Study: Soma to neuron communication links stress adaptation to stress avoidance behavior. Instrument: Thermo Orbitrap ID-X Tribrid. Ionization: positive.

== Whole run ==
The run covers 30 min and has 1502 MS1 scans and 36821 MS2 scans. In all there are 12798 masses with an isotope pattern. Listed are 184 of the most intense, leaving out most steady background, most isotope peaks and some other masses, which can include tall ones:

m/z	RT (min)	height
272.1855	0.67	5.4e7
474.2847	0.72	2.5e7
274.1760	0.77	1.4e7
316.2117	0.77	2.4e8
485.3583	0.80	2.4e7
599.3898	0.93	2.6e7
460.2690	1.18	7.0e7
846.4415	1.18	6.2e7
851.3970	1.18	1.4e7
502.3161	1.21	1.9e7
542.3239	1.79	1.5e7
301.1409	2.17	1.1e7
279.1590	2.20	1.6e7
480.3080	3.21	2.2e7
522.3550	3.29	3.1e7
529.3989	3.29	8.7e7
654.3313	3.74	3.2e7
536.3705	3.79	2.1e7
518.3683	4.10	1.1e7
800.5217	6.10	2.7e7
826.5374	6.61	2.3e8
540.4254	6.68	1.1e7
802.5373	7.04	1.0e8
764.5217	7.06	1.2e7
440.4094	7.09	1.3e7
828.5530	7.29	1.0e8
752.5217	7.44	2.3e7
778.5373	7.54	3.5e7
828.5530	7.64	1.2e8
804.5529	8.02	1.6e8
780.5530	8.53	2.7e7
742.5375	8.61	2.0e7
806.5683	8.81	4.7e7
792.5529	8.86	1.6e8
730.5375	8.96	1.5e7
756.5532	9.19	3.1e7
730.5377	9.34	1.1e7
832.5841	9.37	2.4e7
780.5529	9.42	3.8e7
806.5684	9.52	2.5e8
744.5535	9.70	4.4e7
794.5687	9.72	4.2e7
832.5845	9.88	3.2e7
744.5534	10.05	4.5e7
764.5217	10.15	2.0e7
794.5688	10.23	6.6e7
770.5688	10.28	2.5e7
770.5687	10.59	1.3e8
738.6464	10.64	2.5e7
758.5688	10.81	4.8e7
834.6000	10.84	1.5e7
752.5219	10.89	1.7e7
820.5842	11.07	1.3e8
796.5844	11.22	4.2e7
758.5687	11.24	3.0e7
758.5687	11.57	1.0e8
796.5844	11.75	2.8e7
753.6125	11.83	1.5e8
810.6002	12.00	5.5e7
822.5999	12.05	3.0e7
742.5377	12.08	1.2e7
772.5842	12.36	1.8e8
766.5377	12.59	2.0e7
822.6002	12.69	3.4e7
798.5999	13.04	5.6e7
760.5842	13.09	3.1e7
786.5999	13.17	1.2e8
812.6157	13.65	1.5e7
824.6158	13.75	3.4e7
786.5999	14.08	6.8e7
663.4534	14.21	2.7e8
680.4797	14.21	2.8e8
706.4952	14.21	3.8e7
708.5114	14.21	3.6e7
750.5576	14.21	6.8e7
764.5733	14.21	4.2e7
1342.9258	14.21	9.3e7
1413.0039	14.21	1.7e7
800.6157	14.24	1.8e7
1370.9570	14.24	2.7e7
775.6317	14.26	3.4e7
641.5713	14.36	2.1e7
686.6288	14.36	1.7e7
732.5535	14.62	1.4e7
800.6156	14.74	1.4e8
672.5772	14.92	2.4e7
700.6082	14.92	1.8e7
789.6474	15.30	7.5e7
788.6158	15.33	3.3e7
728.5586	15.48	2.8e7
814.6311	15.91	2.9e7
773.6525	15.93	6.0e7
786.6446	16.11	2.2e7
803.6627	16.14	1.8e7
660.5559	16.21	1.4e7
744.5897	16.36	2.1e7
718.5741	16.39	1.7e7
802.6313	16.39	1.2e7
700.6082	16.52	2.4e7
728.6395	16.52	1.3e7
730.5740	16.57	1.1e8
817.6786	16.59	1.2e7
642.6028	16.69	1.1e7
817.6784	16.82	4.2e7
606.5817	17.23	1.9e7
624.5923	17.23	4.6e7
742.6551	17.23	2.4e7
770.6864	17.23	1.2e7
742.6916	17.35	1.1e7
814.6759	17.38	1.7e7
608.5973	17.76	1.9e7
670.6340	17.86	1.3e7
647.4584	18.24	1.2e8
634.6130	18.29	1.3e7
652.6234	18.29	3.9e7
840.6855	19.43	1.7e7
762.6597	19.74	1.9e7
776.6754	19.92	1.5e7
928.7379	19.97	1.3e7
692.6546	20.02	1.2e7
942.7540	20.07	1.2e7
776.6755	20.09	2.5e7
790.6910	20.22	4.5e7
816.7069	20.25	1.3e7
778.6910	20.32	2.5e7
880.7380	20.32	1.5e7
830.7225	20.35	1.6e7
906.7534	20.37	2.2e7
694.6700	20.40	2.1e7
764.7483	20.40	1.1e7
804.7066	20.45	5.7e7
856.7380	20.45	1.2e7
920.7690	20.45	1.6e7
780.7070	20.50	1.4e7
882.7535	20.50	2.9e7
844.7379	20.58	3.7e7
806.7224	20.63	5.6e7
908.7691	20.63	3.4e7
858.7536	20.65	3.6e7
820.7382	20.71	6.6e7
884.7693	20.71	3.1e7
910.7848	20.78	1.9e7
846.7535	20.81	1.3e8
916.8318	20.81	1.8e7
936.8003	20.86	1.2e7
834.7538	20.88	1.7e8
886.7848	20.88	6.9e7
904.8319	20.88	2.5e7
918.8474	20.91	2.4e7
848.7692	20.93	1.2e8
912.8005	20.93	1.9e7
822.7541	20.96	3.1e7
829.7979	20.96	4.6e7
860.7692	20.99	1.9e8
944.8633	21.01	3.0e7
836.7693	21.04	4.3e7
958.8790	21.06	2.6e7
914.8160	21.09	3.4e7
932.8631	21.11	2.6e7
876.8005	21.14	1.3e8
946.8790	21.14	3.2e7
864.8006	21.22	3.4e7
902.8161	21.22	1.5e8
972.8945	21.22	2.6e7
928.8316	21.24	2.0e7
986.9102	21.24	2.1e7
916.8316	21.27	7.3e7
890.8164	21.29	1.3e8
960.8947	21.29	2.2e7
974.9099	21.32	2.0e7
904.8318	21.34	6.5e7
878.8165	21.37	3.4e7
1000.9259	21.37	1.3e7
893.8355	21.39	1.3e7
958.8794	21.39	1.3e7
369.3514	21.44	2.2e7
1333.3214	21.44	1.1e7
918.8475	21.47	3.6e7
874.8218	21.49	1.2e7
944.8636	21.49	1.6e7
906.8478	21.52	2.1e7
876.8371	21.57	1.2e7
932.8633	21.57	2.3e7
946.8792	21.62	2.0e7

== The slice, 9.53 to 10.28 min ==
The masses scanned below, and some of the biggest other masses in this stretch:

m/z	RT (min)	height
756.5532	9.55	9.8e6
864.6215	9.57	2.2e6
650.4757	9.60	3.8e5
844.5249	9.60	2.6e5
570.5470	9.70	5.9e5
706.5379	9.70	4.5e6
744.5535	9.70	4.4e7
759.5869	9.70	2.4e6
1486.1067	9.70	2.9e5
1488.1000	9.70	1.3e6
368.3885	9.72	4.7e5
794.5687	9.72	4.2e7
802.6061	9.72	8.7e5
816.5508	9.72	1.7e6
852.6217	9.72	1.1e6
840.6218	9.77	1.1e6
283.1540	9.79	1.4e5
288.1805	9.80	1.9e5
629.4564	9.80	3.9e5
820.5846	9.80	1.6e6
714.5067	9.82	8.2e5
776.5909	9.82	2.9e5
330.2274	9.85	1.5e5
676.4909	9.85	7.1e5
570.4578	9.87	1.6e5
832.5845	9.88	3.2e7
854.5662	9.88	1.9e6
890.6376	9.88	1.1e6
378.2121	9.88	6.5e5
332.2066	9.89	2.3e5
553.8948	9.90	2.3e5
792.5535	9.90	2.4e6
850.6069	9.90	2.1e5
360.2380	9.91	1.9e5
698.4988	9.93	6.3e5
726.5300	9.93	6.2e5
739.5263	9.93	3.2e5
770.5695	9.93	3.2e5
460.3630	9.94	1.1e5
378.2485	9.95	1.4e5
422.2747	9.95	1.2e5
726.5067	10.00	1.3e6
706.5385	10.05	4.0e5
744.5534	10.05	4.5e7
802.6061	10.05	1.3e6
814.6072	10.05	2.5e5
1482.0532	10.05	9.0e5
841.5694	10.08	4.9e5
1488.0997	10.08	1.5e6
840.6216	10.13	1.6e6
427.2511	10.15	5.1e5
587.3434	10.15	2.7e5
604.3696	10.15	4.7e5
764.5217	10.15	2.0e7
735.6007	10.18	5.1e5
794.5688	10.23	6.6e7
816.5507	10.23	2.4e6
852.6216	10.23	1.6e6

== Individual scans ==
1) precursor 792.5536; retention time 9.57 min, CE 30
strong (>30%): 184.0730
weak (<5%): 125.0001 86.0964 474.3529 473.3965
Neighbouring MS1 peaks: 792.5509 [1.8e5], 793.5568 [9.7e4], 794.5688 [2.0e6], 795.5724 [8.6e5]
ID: The ion is C45H79NO8P+. (p = 0.99). Likely class: Glycerophospholipids.
Peak assignments: 184.0730: C5H15NO4P+

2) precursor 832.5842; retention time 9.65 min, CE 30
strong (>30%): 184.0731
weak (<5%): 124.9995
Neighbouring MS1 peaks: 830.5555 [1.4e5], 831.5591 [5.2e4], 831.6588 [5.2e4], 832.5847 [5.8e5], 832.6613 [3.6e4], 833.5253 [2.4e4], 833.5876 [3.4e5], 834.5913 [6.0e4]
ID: C48H83NO8P+; most likely C48H82NO8P as [M+H]+. No structure assigned. (p = 0.99). Likely class: Glycerophospholipids.
Peak assignments: 184.0731: C5H15NO4P+

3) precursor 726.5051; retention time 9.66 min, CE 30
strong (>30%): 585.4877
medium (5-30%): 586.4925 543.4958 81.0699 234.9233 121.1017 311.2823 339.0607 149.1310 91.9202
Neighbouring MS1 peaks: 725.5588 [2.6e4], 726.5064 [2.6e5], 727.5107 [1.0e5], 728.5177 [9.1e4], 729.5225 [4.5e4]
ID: Fragments are those of a phosphatidylethanolamine. Mass fits PE 35:4, C40H72NO8P, as [M+H]+.
Peak assignments: 81.0699: C6H9+; 121.1017: C9H13+; 543.4958: C33H67O5+; 585.4877: C38H65O4+

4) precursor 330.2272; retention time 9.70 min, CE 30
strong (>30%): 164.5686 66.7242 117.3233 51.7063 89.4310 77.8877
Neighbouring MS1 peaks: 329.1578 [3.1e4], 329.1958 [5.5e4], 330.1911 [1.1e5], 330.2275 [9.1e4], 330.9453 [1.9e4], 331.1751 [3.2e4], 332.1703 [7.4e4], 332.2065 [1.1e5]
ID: Tentative composition C17H32NO5+. This scan alone may not settle the call. Some main peaks are unassigned, so the spectrum may be mixed. The spectrum may be mixed.

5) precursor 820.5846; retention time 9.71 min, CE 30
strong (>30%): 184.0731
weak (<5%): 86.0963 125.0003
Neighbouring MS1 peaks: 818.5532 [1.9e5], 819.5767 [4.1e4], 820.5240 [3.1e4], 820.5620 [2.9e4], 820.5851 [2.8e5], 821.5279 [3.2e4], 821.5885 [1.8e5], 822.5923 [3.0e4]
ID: The ion is C47H83NO8P+. (p = 0.99).
Peak assignments: 86.0963: C5H12N+; 184.0731: C5H15NO4P+

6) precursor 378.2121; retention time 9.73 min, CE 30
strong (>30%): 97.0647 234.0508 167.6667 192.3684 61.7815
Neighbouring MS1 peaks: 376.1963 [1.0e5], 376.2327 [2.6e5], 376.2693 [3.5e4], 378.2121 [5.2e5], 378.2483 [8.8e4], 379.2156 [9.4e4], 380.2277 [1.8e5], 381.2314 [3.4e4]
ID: The ion is C17H32NO8+. This scan alone may not settle the call. Some main peaks are unassigned, so the spectrum may be mixed.

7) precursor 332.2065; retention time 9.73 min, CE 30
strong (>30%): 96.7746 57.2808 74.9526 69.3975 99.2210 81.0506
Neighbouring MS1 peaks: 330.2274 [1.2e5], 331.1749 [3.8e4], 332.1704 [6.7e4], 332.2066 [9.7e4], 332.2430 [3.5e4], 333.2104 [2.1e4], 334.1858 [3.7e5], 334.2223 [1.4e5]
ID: The ion is C16H30NO6+. This scan alone may not settle the call. Some main peaks are unassigned, so the spectrum may be mixed. The spectrum may be mixed.

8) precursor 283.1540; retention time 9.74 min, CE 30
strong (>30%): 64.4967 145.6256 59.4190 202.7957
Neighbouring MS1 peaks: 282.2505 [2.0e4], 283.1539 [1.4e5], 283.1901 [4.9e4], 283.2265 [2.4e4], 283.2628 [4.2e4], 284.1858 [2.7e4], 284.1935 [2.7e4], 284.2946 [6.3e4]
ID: Tentative composition C15H23O5+. This scan alone may not settle the call. Some main peaks are unassigned, so the spectrum may be mixed.

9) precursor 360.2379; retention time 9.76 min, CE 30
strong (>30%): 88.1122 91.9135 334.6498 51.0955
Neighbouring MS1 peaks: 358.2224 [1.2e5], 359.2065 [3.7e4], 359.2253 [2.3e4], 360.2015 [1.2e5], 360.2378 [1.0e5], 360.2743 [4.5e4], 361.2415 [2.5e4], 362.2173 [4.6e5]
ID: Tentative composition C18H34NO6+. This scan alone may not settle the call. Some main peaks are unassigned, so the spectrum may be mixed. The spectrum may be mixed.

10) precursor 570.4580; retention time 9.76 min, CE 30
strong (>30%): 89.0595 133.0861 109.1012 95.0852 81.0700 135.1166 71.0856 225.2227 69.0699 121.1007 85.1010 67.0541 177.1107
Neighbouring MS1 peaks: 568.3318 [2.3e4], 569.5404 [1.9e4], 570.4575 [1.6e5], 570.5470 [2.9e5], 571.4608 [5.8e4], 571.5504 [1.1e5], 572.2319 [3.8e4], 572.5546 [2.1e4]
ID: C29H64NO9+; most likely C29H60O9 as [M+NH4]+. No structure assigned. This scan alone may not settle the call. (p = 0.91) The spectrum may be mixed.
Peak assignments: 67.0541: C5H7+; 69.0699: C5H9+; 71.0856: C5H11+; 81.0700: C6H9+; 85.1010: C6H13+; 89.0595: C4H9O2+; 95.0852: C7H11+; 109.1012: C8H13+; 121.1007: C9H13+; 133.0861: C6H13O3+; 135.1166: C10H15+
Possible structures for C29H60O9 [M+NH4]+ (probability): CCCCCCCCCCCCCOCCOCCOCCOCCOCCOCCOCCOCCO (19%); CCCCCCCCCCCCOCC(C)OCCOCCOCCOCCOCCOCCOCCO (3%); CC(C)CCCCCCCCCCOCCOCCOCCOCCOCCOCCOCCOCCO (3%); not listed (75%)

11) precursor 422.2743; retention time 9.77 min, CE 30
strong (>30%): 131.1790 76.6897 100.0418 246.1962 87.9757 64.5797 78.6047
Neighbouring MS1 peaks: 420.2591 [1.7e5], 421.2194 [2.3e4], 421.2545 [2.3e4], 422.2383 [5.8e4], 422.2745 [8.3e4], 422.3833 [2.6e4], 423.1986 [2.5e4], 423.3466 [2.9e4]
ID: Tentative composition C20H40NO8+. This ion alone may not settle the call. Some main peaks are unassigned, so the spectrum may be mixed. The spectrum may be mixed.

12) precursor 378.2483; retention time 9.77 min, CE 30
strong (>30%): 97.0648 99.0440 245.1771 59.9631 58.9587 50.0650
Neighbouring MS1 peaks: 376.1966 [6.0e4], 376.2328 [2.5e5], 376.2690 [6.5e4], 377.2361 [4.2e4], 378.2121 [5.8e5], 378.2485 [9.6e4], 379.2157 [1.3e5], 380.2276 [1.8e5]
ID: Tentative composition C18H36NO7+. This scan alone may not settle the call. (p = 0.90) The spectrum may be mixed.
Peak assignments: 97.0648: C6H9O+; 99.0440: C5H7O2+; 245.1771: C16H23NO+•

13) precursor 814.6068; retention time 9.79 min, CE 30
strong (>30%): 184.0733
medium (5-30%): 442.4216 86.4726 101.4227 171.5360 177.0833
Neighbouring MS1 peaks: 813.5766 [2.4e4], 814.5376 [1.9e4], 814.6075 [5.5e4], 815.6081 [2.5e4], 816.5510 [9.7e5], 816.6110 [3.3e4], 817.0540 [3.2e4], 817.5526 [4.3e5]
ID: Tentative composition C44H85N3O8P+. This ion alone may not settle the call. (p = 0.64).
Peak assignments: 184.0733: C5H15NO4P+

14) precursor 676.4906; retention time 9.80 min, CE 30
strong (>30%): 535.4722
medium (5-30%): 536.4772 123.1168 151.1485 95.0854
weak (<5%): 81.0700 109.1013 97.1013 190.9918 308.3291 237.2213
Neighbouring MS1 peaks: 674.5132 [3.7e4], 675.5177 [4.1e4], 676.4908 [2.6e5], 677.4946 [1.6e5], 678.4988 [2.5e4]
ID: Lipid: PE 31:1 (C36H70NO8P, [M+H]+). Only the total of carbons and double bonds is known.
Peak assignments: 81.0700: C6H9+; 95.0854: C7H11+; 97.1013: C7H13+; 109.1013: C8H13+; 123.1168: C9H15+; 151.1485: C11H19+; 535.4722: C34H63O4+

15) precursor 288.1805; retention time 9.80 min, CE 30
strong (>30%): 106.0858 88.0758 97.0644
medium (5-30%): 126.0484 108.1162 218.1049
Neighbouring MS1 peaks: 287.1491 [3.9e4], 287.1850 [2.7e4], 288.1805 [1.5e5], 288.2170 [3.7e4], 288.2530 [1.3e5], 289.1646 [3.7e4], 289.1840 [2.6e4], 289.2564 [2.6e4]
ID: The ion is C14H26NO5+. (p = 0.97).
Peak assignments: 88.0758: C4H10NO+; 97.0644: C6H9O+; 106.0858: C4H12NO2+

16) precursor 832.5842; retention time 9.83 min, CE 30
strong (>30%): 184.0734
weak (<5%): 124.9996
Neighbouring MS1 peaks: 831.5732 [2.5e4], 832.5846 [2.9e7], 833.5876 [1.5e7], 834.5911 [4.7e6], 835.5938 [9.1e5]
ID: C48H83NO8P+; most likely C48H82NO8P as [M+H]+. No structure assigned. (p = 0.99). Likely class: Glycerophospholipids.
Peak assignments: 184.0734: C5H15NO4P+

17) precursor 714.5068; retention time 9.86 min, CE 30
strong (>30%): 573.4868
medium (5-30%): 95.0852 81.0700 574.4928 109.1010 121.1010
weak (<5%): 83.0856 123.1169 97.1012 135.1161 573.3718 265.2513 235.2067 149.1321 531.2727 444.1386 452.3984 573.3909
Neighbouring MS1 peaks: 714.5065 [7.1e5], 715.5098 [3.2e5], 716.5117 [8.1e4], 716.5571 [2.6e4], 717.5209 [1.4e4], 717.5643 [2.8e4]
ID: PE 34:3, C39H72NO8P, [M+H]+; phosphatidylethanolamine by its class-specific fragments. Sum composition; the individual chains are not resolved.
Peak assignments: 81.0700: C6H9+; 83.0856: C6H11+; 95.0852: C7H11+; 97.1012: C7H13+; 109.1010: C8H13+; 121.1010: C9H13+; 123.1169: C9H15+; 573.4868: C37H65O4+

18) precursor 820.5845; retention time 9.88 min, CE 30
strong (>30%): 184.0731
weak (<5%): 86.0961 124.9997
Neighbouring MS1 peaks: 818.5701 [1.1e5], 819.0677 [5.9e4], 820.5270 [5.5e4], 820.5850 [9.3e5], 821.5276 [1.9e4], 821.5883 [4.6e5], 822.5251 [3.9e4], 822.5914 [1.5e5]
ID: C47H83NO8P+; most likely C47H82NO8P as [M+H]+. No structure assigned. (p = 0.96). Likely class: Glycerophospholipids.
Peak assignments: 86.0961: C5H12N+; 184.0731: C5H15NO4P+

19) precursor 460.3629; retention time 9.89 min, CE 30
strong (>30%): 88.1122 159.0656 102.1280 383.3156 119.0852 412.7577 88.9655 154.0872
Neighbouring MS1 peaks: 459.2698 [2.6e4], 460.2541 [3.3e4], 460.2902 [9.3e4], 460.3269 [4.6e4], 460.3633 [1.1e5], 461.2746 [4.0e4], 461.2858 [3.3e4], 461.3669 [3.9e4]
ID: The ion is C25H50NO6+. (p = 0.96).
Peak assignments: 119.0852: C9H11+; 159.0656: C7H11O4+; 383.3156: C23H43O4+ (loss of C2H7NO2)

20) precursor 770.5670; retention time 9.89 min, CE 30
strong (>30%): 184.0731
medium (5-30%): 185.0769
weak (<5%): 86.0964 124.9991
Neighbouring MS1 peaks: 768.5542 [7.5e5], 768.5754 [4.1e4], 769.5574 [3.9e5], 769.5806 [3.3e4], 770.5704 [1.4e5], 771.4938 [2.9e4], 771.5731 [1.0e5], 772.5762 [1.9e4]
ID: The ion is C43H81NO8P+. (p = 1.00). Likely class: Glycerophospholipids.
Peak assignments: 184.0731: C5H15NO4P+

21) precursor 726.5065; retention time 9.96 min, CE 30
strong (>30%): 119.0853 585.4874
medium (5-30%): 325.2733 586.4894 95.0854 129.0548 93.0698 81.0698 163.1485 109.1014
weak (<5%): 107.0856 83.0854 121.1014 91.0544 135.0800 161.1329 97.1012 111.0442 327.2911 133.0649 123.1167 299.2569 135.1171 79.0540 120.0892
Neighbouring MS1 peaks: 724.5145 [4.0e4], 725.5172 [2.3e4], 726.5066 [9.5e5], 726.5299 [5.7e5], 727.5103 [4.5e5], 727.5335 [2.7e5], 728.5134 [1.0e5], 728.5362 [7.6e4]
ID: Fragments are those of a phosphatidylethanolamine. Mass fits PE 35:4, C40H72NO8P, as [M+H]+.
Peak assignments: 81.0698: C6H9+; 83.0854: C6H11+; 93.0698: C7H9+; 95.0854: C7H11+; 107.0856: C8H11+; 109.1014: C8H13+; 119.0853: C9H11+; 121.1014: C9H13+; 129.0548: C6H9O3+; 163.1485: C12H19+; 325.2733: C20H37O3+; 585.4874: C38H65O4+

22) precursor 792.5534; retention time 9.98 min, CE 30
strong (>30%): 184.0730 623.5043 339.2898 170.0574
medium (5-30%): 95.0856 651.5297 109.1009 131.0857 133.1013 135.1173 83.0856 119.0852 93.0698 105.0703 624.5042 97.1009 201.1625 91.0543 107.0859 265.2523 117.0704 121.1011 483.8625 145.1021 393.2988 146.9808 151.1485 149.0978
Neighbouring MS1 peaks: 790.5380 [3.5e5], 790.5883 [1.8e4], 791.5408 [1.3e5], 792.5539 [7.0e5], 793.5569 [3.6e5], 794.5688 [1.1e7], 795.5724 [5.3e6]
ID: The ion is C45H79NO8P+. (p = 1.00). Likely class: Glycerophospholipids.
Peak assignments: 83.0856: C6H11+; 91.0543: C7H7+; 93.0698: C7H9+; 95.0856: C7H11+; 97.1009: C7H13+; 105.0703: C8H9+; 107.0859: C8H11+; 109.1009: C8H13+; 117.0704: C9H9+; 119.0852: C9H11+; 121.1011: C9H13+; 131.0857: C10H11+; 133.1013: C10H13+; 135.1173: C10H15+; 151.1485: C11H19+; 170.0574: C4H13NO4P+; 184.0730: C5H15NO4P+; 201.1625: C15H21+; 265.2523: C18H33O+; 393.2988: C24H41O4+; 623.5043: C44H65NO+•

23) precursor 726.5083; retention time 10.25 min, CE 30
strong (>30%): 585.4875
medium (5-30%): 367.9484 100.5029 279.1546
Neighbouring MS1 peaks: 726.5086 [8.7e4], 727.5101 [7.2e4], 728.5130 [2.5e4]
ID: The ion is C40H73NO8P+. (p = 0.95). Likely class: Glycerophospholipids. This scan alone may not settle the call.
Peak assignments: 585.4875: C38H65O4+

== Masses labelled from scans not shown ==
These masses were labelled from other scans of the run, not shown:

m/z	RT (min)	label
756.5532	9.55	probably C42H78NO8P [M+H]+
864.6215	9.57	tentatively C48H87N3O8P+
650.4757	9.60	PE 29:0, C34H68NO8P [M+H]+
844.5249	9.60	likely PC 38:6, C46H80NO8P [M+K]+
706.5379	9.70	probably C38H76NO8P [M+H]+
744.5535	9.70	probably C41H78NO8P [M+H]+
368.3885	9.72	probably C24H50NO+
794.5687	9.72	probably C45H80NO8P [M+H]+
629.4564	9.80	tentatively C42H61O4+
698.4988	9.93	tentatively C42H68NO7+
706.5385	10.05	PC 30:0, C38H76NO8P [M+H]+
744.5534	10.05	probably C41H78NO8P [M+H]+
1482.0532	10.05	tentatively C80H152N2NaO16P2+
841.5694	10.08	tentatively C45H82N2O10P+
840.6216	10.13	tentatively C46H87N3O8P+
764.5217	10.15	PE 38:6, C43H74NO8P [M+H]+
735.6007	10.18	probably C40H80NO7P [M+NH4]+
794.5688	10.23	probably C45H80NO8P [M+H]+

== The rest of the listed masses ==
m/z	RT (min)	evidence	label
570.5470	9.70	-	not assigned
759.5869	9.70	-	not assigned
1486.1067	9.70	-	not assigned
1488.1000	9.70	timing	probably [2M+H]+ of the molecule that gives 744.5535 (C41H78NO8P)
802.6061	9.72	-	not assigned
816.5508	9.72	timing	probably [M+Na]+ of the molecule that gives 794.5687 (C45H80NO8P)
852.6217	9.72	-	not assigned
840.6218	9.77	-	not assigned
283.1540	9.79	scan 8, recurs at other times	tentatively C15H23O5+ (the spectrum may be mixed) (perhaps background, or a peak's tail)
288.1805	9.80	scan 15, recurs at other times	C14H26NO5+ (perhaps background, or a peak's tail)
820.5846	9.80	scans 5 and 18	probably C47H82NO8P [M+H]+
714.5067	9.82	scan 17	PE 34:3, C39H72NO8P [M+H]+
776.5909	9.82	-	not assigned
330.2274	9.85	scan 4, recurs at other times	tentatively C17H32NO5+ (the spectrum may be mixed) (perhaps background, or a peak's tail)
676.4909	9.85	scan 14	PE 31:1, C36H70NO8P [M+H]+
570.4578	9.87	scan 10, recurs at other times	probably C29H60O9 [M+NH4]+ (the spectrum may be mixed) (perhaps background, or a peak's tail)
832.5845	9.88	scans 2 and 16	probably C48H82NO8P [M+H]+
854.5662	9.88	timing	probably [M+Na]+ of the molecule that gives 832.5845 (C48H82NO8P)
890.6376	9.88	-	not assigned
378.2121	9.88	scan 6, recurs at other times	probably C17H32NO8+ (the spectrum may be mixed) (perhaps background, or a peak's tail)
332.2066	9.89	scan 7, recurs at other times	probably C16H30NO6+ (the spectrum may be mixed) (perhaps background, or a peak's tail)
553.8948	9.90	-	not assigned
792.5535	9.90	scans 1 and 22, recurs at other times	C45H79NO8P+ (perhaps background, or a peak's tail)
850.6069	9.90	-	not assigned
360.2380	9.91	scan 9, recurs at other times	tentatively C18H34NO6+ (the spectrum may be mixed) (perhaps background, or a peak's tail)
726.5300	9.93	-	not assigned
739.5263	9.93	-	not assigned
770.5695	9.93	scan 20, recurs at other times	C43H81NO8P+ (perhaps background, or a peak's tail)
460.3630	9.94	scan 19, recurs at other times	C25H50NO6+ (perhaps background, or a peak's tail)
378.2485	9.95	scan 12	tentatively C18H36NO7+ (the spectrum may be mixed)
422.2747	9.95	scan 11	tentatively C20H40NO8+ (the spectrum may be mixed)
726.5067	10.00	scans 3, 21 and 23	PE 35:4, C40H72NO8P [M+H]+
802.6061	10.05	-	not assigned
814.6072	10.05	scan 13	tentatively C44H85N3O8P+
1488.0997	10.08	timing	probably [2M+H]+ of the molecule that gives 744.5534 (C41H78NO8P)
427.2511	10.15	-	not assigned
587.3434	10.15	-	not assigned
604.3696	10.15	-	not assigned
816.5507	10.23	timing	probably [M+Na]+ of the molecule that gives 794.5688 (C45H80NO8P)
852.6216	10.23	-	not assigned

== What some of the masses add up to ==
- At 9.70 min, 2 masses probably come from one molecule, C41H78NO8P: 744.5535 [M+H]+ and 1488.1000 [2M+H]+.
- At 9.72 min, 2 masses probably come from one molecule, C45H80NO8P: 794.5687 [M+H]+ and 816.5508 [M+Na]+.
- At 9.88 min, 2 masses probably come from one molecule, C48H82NO8P: 832.5845 [M+H]+ and 854.5662 [M+Na]+.
- At 10.05 min, 2 masses probably come from one molecule, C41H78NO8P: 744.5534 [M+H]+ and 1488.0997 [2M+H]+.
- At 10.23 min, 2 masses probably come from one molecule, C45H80NO8P: 794.5688 [M+H]+ and 816.5507 [M+Na]+.